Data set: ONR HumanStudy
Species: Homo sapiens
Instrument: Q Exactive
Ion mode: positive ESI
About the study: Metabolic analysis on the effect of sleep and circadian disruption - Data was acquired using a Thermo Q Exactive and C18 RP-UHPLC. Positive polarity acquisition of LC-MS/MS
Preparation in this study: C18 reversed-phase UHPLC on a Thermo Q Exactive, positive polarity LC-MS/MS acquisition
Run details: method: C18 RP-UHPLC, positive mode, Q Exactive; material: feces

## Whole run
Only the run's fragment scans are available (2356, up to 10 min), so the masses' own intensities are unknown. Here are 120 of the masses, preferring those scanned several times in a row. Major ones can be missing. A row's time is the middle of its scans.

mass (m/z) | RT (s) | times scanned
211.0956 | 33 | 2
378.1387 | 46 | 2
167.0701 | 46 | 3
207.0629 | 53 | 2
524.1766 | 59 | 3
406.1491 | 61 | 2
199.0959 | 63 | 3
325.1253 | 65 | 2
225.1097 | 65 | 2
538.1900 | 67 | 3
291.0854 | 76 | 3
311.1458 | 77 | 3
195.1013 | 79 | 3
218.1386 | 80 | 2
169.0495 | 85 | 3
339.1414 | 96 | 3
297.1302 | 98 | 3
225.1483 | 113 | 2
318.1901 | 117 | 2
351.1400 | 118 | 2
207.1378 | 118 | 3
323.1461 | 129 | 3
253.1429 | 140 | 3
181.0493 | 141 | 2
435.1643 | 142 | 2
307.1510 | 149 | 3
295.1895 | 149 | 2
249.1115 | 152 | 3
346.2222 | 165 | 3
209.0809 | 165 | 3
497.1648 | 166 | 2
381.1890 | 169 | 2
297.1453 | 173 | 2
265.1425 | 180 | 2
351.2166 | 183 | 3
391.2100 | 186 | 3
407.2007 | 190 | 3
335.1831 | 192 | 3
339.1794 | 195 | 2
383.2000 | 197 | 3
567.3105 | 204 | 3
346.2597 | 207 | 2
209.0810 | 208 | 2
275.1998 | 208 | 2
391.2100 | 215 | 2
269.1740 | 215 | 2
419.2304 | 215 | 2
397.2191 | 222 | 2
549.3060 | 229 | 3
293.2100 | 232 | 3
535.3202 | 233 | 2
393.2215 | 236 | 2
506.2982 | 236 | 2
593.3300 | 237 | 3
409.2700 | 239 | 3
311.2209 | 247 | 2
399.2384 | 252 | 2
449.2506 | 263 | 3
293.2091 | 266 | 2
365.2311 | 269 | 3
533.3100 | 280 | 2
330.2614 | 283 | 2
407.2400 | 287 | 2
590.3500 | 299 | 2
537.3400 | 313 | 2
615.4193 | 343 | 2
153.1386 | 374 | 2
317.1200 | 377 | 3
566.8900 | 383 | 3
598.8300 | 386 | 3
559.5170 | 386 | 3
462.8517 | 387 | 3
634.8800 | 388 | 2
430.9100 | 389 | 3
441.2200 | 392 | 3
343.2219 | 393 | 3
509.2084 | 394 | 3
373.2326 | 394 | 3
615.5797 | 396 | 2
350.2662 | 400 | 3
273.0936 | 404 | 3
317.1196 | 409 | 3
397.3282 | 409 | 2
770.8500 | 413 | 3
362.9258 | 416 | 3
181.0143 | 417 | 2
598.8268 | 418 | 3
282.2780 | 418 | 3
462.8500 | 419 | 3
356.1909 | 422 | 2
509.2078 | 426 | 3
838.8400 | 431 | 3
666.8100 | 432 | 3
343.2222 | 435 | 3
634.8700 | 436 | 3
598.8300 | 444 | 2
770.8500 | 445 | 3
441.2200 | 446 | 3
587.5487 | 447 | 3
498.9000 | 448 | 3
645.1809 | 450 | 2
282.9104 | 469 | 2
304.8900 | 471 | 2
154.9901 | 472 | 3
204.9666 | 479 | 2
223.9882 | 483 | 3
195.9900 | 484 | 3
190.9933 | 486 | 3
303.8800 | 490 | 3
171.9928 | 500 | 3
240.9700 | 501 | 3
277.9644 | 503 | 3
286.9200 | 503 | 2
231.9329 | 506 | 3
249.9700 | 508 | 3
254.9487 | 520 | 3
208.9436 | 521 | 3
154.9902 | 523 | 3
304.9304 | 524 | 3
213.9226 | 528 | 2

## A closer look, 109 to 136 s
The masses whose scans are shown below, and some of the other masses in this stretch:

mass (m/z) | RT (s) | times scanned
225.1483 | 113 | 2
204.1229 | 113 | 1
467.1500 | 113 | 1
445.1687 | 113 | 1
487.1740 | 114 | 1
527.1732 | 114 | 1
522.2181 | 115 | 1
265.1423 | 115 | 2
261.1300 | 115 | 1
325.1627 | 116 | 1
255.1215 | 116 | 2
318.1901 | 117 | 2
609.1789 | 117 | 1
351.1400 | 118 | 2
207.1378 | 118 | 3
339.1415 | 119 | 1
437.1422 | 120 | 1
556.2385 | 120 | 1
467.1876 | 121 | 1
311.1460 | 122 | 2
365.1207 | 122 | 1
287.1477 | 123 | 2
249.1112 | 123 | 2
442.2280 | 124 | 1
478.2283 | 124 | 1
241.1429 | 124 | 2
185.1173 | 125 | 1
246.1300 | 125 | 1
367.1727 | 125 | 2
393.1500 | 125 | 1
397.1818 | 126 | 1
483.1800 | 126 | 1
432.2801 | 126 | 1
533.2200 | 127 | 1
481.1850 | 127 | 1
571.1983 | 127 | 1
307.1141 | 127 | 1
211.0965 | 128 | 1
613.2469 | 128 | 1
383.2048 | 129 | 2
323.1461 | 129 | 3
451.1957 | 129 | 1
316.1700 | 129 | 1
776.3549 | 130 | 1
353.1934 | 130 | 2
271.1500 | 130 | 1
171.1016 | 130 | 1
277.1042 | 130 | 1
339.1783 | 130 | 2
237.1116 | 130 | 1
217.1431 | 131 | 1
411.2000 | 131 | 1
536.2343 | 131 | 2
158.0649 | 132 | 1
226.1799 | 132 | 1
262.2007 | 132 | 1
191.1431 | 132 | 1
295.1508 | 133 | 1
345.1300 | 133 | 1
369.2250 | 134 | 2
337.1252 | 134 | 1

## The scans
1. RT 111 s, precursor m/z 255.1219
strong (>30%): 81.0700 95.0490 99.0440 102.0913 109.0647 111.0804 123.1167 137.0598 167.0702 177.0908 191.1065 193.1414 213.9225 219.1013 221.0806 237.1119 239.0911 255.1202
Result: Neutral losses: H2O to 237.1119, 2 H2O to 219.1013, CH2O2 + H2O to 191.1065, C6H10O4 to 109.0647. Small ions: 123.1167 C9H15+, 81.0700 C6H9+.

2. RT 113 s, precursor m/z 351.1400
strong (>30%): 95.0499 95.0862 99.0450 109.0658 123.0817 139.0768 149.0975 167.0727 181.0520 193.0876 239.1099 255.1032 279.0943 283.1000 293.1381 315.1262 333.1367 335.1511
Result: Small ions: 109.0658 C7H9O+, 99.0450 C5H7O2+, 95.0862 C7H11+, 95.0499 C6H7O+.

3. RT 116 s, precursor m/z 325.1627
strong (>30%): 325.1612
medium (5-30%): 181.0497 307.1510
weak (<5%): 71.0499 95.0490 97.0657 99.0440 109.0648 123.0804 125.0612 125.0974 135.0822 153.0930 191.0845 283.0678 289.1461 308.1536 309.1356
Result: C15H26NaO6+; most likely C15H26O6 as [M+Na]+. No structure assigned. This scan alone may not settle the call.
Peak formulas, by exact mass: 325.1612: precursor; 307.1510: C15H24NaO5+ (loss of H2O); 109.0648: C7H9O+; 99.0440: C5H7O2+; 97.0657: C6H9O+; 95.0490: C6H7O+; 71.0499: C4H7O+

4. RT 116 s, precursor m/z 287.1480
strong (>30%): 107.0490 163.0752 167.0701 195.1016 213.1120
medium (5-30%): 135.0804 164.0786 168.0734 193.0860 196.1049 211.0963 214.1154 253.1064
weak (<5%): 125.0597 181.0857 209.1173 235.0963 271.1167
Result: C14H23O6+; most likely C14H22O6 as [M+H]+. No structure assigned.
Ranked candidates for C14H22O6 [M+H]+: COc1cc(CCCO)cc(OC)c1OC(CO)CO: 0.14; something else: 0.86
Peak formulas, by exact mass: 253.1064: C13H17O5+; 213.1120: C11H17O4+ (loss of C3H6O2); 211.0963: C11H15O4+ (loss of C3H8O2); 195.1016: C11H15O3+ (loss of C3H8O3); 193.0860: C11H13O3+; 167.0701: C9H11O3+; 125.0597: C7H9O2+; 107.0490: C7H7O+

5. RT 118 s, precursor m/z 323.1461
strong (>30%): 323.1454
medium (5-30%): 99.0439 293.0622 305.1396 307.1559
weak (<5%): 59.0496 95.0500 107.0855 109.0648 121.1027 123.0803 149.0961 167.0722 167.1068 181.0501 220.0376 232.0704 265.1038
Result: C15H24NaO6+; most likely C15H24O6 as [M+Na]+. No structure assigned. This scan alone may not settle the call.
Peak formulas, by exact mass: 323.1454: precursor; 265.1038: C12H18NaO5+ (loss of C3H6O); 181.0501: C9H9O4+; 167.1068: C10H15O2+; 109.0648: C7H9O+; 107.0855: C8H11+; 99.0439: C5H7O2+; 95.0500: C6H7O+; 59.0496: C3H7O+

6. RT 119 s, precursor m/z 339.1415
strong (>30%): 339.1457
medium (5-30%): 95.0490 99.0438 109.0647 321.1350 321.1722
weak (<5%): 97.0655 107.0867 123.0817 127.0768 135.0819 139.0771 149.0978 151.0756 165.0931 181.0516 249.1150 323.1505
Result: Ion formula probably C17H23O7+. The call may need more than this one scan.
Peak formulas, by exact mass: 339.1457: precursor; 321.1350: C17H21O6+ (loss of H2O); 151.0756: C9H11O2+; 109.0647: C7H9O+; 107.0867: C8H11+; 99.0438: C5H7O2+; 97.0655: C6H9O+; 95.0490: C6H7O+

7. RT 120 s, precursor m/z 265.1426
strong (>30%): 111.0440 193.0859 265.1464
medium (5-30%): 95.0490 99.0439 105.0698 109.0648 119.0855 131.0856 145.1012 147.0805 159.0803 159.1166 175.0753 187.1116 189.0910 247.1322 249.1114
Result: Neutral losses: H2O to 247.1322, C6H10O4 to 119.0855. Ranked ion formulas (unconfirmed): C15H21O4+ 0.89. Under C15H21O4+: fragment formulas: 249.1114 C14H17O4+, 247.1322 C15H19O3+, 193.0859 C11H13O3+, 189.0910 C12H13O2+, 187.1116 C13H15O+, 175.0753 C11H11O2+, 159.1166 C12H15+, 159.0803 C11H11O+, 147.0805 C10H11O+, 145.1012 C11H13+, 131.0856 C10H11+, 119.0855 C9H11+, 111.0440 C6H7O2+, 109.0648 C7H9O+, 105.0698 C8H9+, 99.0439 C5H7O2+, 95.0490 C6H7O+. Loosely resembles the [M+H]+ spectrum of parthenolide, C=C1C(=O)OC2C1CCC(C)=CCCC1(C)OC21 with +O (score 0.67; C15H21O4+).

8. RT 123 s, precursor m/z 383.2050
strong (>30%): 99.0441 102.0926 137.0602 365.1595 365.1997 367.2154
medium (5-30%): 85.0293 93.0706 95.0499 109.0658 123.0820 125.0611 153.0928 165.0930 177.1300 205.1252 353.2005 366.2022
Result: Small ions: 109.0658 C7H9O+, 102.0926 C5H12NO+, 95.0499 C6H7O+, 93.0706 C7H9+, 85.0293 C4H5O2+.

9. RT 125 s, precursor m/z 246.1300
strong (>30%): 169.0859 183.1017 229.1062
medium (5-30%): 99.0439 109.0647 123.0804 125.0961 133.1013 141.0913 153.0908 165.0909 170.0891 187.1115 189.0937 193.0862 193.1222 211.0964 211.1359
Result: No annotation.

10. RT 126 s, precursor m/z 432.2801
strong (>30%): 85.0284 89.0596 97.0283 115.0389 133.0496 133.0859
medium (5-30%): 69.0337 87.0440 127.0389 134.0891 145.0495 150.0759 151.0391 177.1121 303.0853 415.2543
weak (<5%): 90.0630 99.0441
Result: [M+NH4]+ of C18H38O10; best candidate, uncertain: Nonaethylene glycol, OCCOCCOCCOCCOCCOCCOCCOCCOCCO.
Ranked candidates for C18H38O10 [M+NH4]+: Nonaethylene glycol, OCCOCCOCCOCCOCCOCCOCCOCCOCCO: 0.68; something else: 0.32
Peak formulas, by exact mass: 415.2543: C18H39O10+ (loss of NH3); 177.1121: C8H17O4+; 151.0391: C8H7O3+; 150.0759: C5H12NO4+; 145.0495: C6H9O4+; 133.0496: C5H9O4+; 127.0389: C6H7O3+; 115.0389: C5H7O3+; 99.0441: C5H7O2+; 97.0283: C5H5O2+; 89.0596: C4H9O2+; 87.0440: C4H7O2+; 85.0284: C4H5O2+; 69.0337: C4H5O+

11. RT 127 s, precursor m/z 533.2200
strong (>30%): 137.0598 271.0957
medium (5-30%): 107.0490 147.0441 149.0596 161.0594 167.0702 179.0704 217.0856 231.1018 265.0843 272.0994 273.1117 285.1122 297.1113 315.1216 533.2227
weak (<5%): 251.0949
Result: C22H38NaO13+; most likely C22H38O13 as [M+Na]+. No structure assigned. This ion alone may not settle the call.
Peak formulas, by exact mass: 533.2227: precursor; 285.1122: C17H17O4+; 231.1018: C14H15O3+; 217.0856: C13H13O3+; 179.0704: C10H11O3+; 167.0702: C9H11O3+; 161.0594: C10H9O2+; 149.0596: C9H9O2+; 147.0441: C9H7O2+; 137.0598: C8H9O2+; 107.0490: C7H7O+

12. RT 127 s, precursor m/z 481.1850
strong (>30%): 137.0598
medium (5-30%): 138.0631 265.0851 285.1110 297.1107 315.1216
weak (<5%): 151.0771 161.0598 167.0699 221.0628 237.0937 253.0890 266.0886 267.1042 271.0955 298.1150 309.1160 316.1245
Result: Ion formula probably C27H29O8+.
Peak formulas, by exact mass: 315.1216: C18H19O5+; 297.1107: C18H17O4+; 285.1110: C17H17O4+; 265.0851: C17H13O3+; 137.0598: C8H9O2+

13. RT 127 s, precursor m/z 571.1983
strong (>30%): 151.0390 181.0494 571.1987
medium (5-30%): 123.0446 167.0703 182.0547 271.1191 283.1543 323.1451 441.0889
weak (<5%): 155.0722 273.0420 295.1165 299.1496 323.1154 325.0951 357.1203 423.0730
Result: Ion formula probably C26H35O14+.
Peak formulas, by exact mass: 571.1987: precursor; 357.1203: C16H21O9+; 299.1496: C15H23O6+; 295.1165: C15H19O6+; 283.1543: C15H23O5+; 271.1191: C13H19O6+; 181.0494: C9H9O4+; 167.0703: C9H11O3+; 151.0390: C8H7O3+; 123.0446: C7H7O2+

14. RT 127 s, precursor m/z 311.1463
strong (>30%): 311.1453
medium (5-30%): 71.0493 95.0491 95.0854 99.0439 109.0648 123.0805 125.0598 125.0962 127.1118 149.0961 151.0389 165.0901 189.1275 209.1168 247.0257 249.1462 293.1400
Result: C14H24NaO6+; most likely C14H24O6 as [M+Na]+. No structure assigned. This scan alone may not settle the call.
Peak formulas, by exact mass: 311.1453: precursor; 249.1462: C13H22NaO3+ (loss of CH2O3); 209.1168: C12H17O3+; 189.1275: C13H17O+; 165.0901: C10H13O2+; 151.0389: C8H7O3+; 127.1118: C8H15O+; 125.0598: C7H9O2+; 109.0648: C7H9O+; 99.0439: C5H7O2+; 95.0854: C7H11+; 95.0491: C6H7O+; 71.0493: C4H7O+

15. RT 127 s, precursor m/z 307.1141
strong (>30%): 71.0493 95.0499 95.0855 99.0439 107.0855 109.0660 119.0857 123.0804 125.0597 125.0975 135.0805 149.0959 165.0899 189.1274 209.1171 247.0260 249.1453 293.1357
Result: C14H20NaO6+; most likely C14H20O6 as [M+Na]+. No structure assigned. This ion alone may not settle the call.
Peak formulas, by exact mass: 209.1171: C12H17O3+ (loss of C2H3NaO3); 189.1274: C13H17O+; 125.0597: C7H9O2+; 119.0857: C9H11+; 109.0660: C7H9O+; 107.0855: C8H11+; 99.0439: C5H7O2+; 95.0855: C7H11+; 95.0499: C6H7O+; 71.0493: C4H7O+

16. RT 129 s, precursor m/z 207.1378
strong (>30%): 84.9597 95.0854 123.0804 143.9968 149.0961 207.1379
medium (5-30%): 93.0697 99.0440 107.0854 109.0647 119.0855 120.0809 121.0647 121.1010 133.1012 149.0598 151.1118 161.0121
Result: Small ions: 119.0855 C9H11+, 107.0854 C8H11+, 95.0854 C7H11+, 93.0697 C7H9+.

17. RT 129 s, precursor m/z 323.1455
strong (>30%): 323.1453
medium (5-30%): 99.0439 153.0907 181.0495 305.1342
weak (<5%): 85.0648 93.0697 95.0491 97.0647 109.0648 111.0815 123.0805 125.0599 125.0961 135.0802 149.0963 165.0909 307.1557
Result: C15H24NaO6+; most likely C15H24O6 as [M+Na]+. No structure assigned.
Peak formulas, by exact mass: 323.1453: precursor; 305.1342: C15H22NaO5+ (loss of H2O); 181.0495: C9H9O4+; 165.0909: C10H13O2+; 125.0599: C7H9O2+; 111.0815: C7H11O+; 109.0648: C7H9O+; 99.0439: C5H7O2+; 97.0647: C6H9O+; 95.0491: C6H7O+; 93.0697: C7H9+; 85.0648: C5H9O+

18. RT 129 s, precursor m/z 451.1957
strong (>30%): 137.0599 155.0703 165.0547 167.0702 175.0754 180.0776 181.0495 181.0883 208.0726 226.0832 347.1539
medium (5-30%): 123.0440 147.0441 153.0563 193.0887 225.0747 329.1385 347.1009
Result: Ion formula probably C23H31O9+.
Peak formulas, by exact mass: 329.1385: C19H21O5+; 225.0747: C11H13O5+; 181.0495: C9H9O4+; 175.0754: C11H11O2+; 167.0702: C9H11O3+; 165.0547: C9H9O3+; 155.0703: C8H11O3+; 147.0441: C9H7O2+; 137.0599: C8H9O2+; 123.0440: C7H7O2+

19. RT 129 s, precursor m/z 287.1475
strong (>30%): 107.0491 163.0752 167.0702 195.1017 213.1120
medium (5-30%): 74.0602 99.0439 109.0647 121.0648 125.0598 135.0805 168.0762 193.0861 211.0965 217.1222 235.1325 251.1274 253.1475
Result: C14H23O6+; most likely C14H22O6 as [M+H]+. No structure assigned.
Ranked candidates for C14H22O6 [M+H]+: COc1cc(CCCO)cc(OC)c1OC(CO)CO: 0.13; something else: 0.87
Peak formulas, by exact mass: 251.1274: C14H19O4+ (loss of 2 H2O); 213.1120: C11H17O4+ (loss of C3H6O2); 211.0965: C11H15O4+ (loss of C3H8O2); 195.1017: C11H15O3+ (loss of C3H8O3); 193.0861: C11H13O3+; 167.0702: C9H11O3+; 125.0598: C7H9O2+; 121.0648: C8H9O+; 109.0647: C7H9O+; 107.0491: C7H7O+; 99.0439: C5H7O2+

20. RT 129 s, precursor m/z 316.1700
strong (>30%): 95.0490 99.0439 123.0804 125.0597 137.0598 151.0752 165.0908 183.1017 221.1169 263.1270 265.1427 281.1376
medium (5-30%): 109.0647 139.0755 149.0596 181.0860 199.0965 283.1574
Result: Not annotated.

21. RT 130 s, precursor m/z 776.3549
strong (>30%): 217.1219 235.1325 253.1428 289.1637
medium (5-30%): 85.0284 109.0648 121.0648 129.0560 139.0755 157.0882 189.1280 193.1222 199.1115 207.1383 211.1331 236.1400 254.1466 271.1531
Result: Small ions: 85.0284 C4H5O2+.

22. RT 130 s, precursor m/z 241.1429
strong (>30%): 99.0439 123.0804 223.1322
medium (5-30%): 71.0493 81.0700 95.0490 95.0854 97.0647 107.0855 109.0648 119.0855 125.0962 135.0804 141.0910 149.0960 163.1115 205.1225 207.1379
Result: C13H21O4+; most likely C13H20O4 as [M+H]+. No structure assigned.
Peak formulas, by exact mass: 223.1322: C13H19O3+ (loss of H2O); 205.1225: C13H17O2+ (loss of 2 H2O); 163.1115: C11H15O+ (loss of C2H6O3); 141.0910: C8H13O2+; 119.0855: C9H11+; 109.0648: C7H9O+; 107.0855: C8H11+; 99.0439: C5H7O2+; 97.0647: C6H9O+; 95.0854: C7H11+; 95.0490: C6H7O+; 81.0700: C6H9+; 71.0493: C4H7O+

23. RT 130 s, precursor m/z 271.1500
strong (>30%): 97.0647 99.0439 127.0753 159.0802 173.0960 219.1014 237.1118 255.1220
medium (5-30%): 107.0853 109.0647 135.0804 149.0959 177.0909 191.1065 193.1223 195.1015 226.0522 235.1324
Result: Small ions: 107.0853 C8H11+.

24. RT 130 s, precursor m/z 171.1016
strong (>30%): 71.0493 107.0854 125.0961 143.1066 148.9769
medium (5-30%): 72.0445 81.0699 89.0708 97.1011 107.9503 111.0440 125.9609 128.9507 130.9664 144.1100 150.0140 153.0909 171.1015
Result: C9H15O3+; most likely C9H14O3 as [M+H]+. No structure assigned.
Peak formulas, by exact mass: 171.1015: precursor; 143.1066: C8H15O2+ (loss of CO); 111.0440: C6H7O2+ (loss of C3H8O); 107.0854: C8H11+ (loss of CH2O2 + H2O); 97.1011: C7H13+ (loss of C2H2O3); 81.0699: C6H9+ (loss of C3H6O3); 71.0493: C4H7O+

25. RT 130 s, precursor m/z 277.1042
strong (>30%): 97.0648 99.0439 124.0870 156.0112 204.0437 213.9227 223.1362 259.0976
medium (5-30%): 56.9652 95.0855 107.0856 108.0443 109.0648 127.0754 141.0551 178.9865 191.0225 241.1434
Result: Likely metal adduct ion.

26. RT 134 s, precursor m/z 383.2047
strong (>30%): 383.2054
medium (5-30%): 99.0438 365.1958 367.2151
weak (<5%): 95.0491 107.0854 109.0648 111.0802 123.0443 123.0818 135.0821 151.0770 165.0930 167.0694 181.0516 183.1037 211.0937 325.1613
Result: Ion formula probably C18H32NaO7+.
Peak formulas, by exact mass: 383.2054: precursor; 365.1958: C18H30NaO6+ (loss of H2O); 325.1613: C15H26NaO6+ (loss of C3H6O); 211.0937: C9H16NaO4+; 167.0694: C9H11O3+; 123.0443: C7H7O2+; 111.0802: C7H11O+; 109.0648: C7H9O+; 107.0854: C8H11+; 99.0438: C5H7O2+; 95.0491: C6H7O+

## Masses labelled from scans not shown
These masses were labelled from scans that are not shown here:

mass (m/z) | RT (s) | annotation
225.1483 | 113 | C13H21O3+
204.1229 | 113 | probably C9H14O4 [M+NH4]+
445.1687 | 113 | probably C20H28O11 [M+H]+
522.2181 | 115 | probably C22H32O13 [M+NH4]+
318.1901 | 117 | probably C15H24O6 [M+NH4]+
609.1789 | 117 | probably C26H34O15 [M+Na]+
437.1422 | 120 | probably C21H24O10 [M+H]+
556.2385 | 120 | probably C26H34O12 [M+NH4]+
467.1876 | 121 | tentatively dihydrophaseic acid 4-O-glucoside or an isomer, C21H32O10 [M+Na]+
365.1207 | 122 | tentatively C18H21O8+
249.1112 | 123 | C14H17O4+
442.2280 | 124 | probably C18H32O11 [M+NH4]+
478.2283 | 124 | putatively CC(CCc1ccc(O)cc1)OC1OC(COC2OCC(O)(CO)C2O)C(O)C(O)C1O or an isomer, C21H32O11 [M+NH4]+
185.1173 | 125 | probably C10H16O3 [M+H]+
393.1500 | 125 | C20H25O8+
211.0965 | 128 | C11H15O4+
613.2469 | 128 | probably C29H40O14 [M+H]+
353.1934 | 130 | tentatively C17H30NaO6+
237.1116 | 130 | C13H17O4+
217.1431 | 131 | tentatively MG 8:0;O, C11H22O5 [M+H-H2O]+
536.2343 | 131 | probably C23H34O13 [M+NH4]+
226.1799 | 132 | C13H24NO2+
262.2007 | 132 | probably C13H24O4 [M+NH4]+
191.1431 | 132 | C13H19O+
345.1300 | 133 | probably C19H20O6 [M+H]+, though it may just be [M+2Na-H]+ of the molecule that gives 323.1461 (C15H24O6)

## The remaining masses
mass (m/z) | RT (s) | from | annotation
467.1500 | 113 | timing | probably [M+Na]+ of the molecule that gives 445.1687 (C20H28O11)
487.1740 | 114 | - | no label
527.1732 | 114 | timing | probably [M+Na]+ of the molecule that gives 522.2181 (C22H32O13)
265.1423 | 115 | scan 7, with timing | probably [M+H-2H2O]+ of the molecule that gives 318.1901 (C15H24O6)
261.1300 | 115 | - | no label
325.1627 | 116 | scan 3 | probably C15H26O6 [M+Na]+
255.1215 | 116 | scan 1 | no label
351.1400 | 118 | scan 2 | no label
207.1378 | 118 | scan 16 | no label
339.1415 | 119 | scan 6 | tentatively C17H23O7+
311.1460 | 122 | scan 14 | probably C14H24O6 [M+Na]+
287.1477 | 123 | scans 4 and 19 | probably C14H22O6 [M+H]+
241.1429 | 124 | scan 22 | probably C13H20O4 [M+H]+
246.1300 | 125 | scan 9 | no label
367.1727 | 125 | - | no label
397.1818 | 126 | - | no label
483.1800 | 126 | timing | probably [M+Na]+ of the molecule that gives 478.2283 (C21H32O11)
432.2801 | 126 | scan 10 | tentatively Nonaethylene glycol, C18H38O10 [M+NH4]+, usually a lab contaminant
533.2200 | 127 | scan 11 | probably C22H38O13 [M+Na]+
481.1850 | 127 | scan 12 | tentatively C27H29O8+
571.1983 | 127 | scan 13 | tentatively C26H35O14+
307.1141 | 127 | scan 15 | probably C14H20O6 [M+Na]+
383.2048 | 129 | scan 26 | tentatively C18H32NaO7+
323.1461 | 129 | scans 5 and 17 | probably C15H24O6 [M+Na]+
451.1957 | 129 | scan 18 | tentatively C23H31O9+
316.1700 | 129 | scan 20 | no label
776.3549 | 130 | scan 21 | no label
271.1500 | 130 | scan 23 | no label
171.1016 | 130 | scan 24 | probably C9H14O3 [M+H]+
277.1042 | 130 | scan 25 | probably a metal adduct ion
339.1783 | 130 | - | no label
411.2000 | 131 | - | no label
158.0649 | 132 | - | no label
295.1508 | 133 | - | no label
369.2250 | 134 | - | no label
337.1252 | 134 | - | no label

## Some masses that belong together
- At 113 s, 2 masses probably come from one molecule, C20H28O11: 445.1687 [M+H]+ and 467.1500 [M+Na]+.
- At 115 s, 2 masses probably come from one molecule, C22H32O13: 522.2181 [M+NH4]+ and 527.1732 [M+Na]+.
- At 117 s, 2 masses probably come from one molecule, C15H24O6: 318.1901 [M+NH4]+ and 265.1423 [M+H-2H2O]+.
- At 124 s, 2 masses probably come from one molecule, putatively CC(CCc1ccc(O)cc1)OC1OC(COC2OCC(O)(CO)C2O)C(O)C(O)C1O or an isomer (C21H32O11): 478.2283 [M+NH4]+ and 483.1800 [M+Na]+.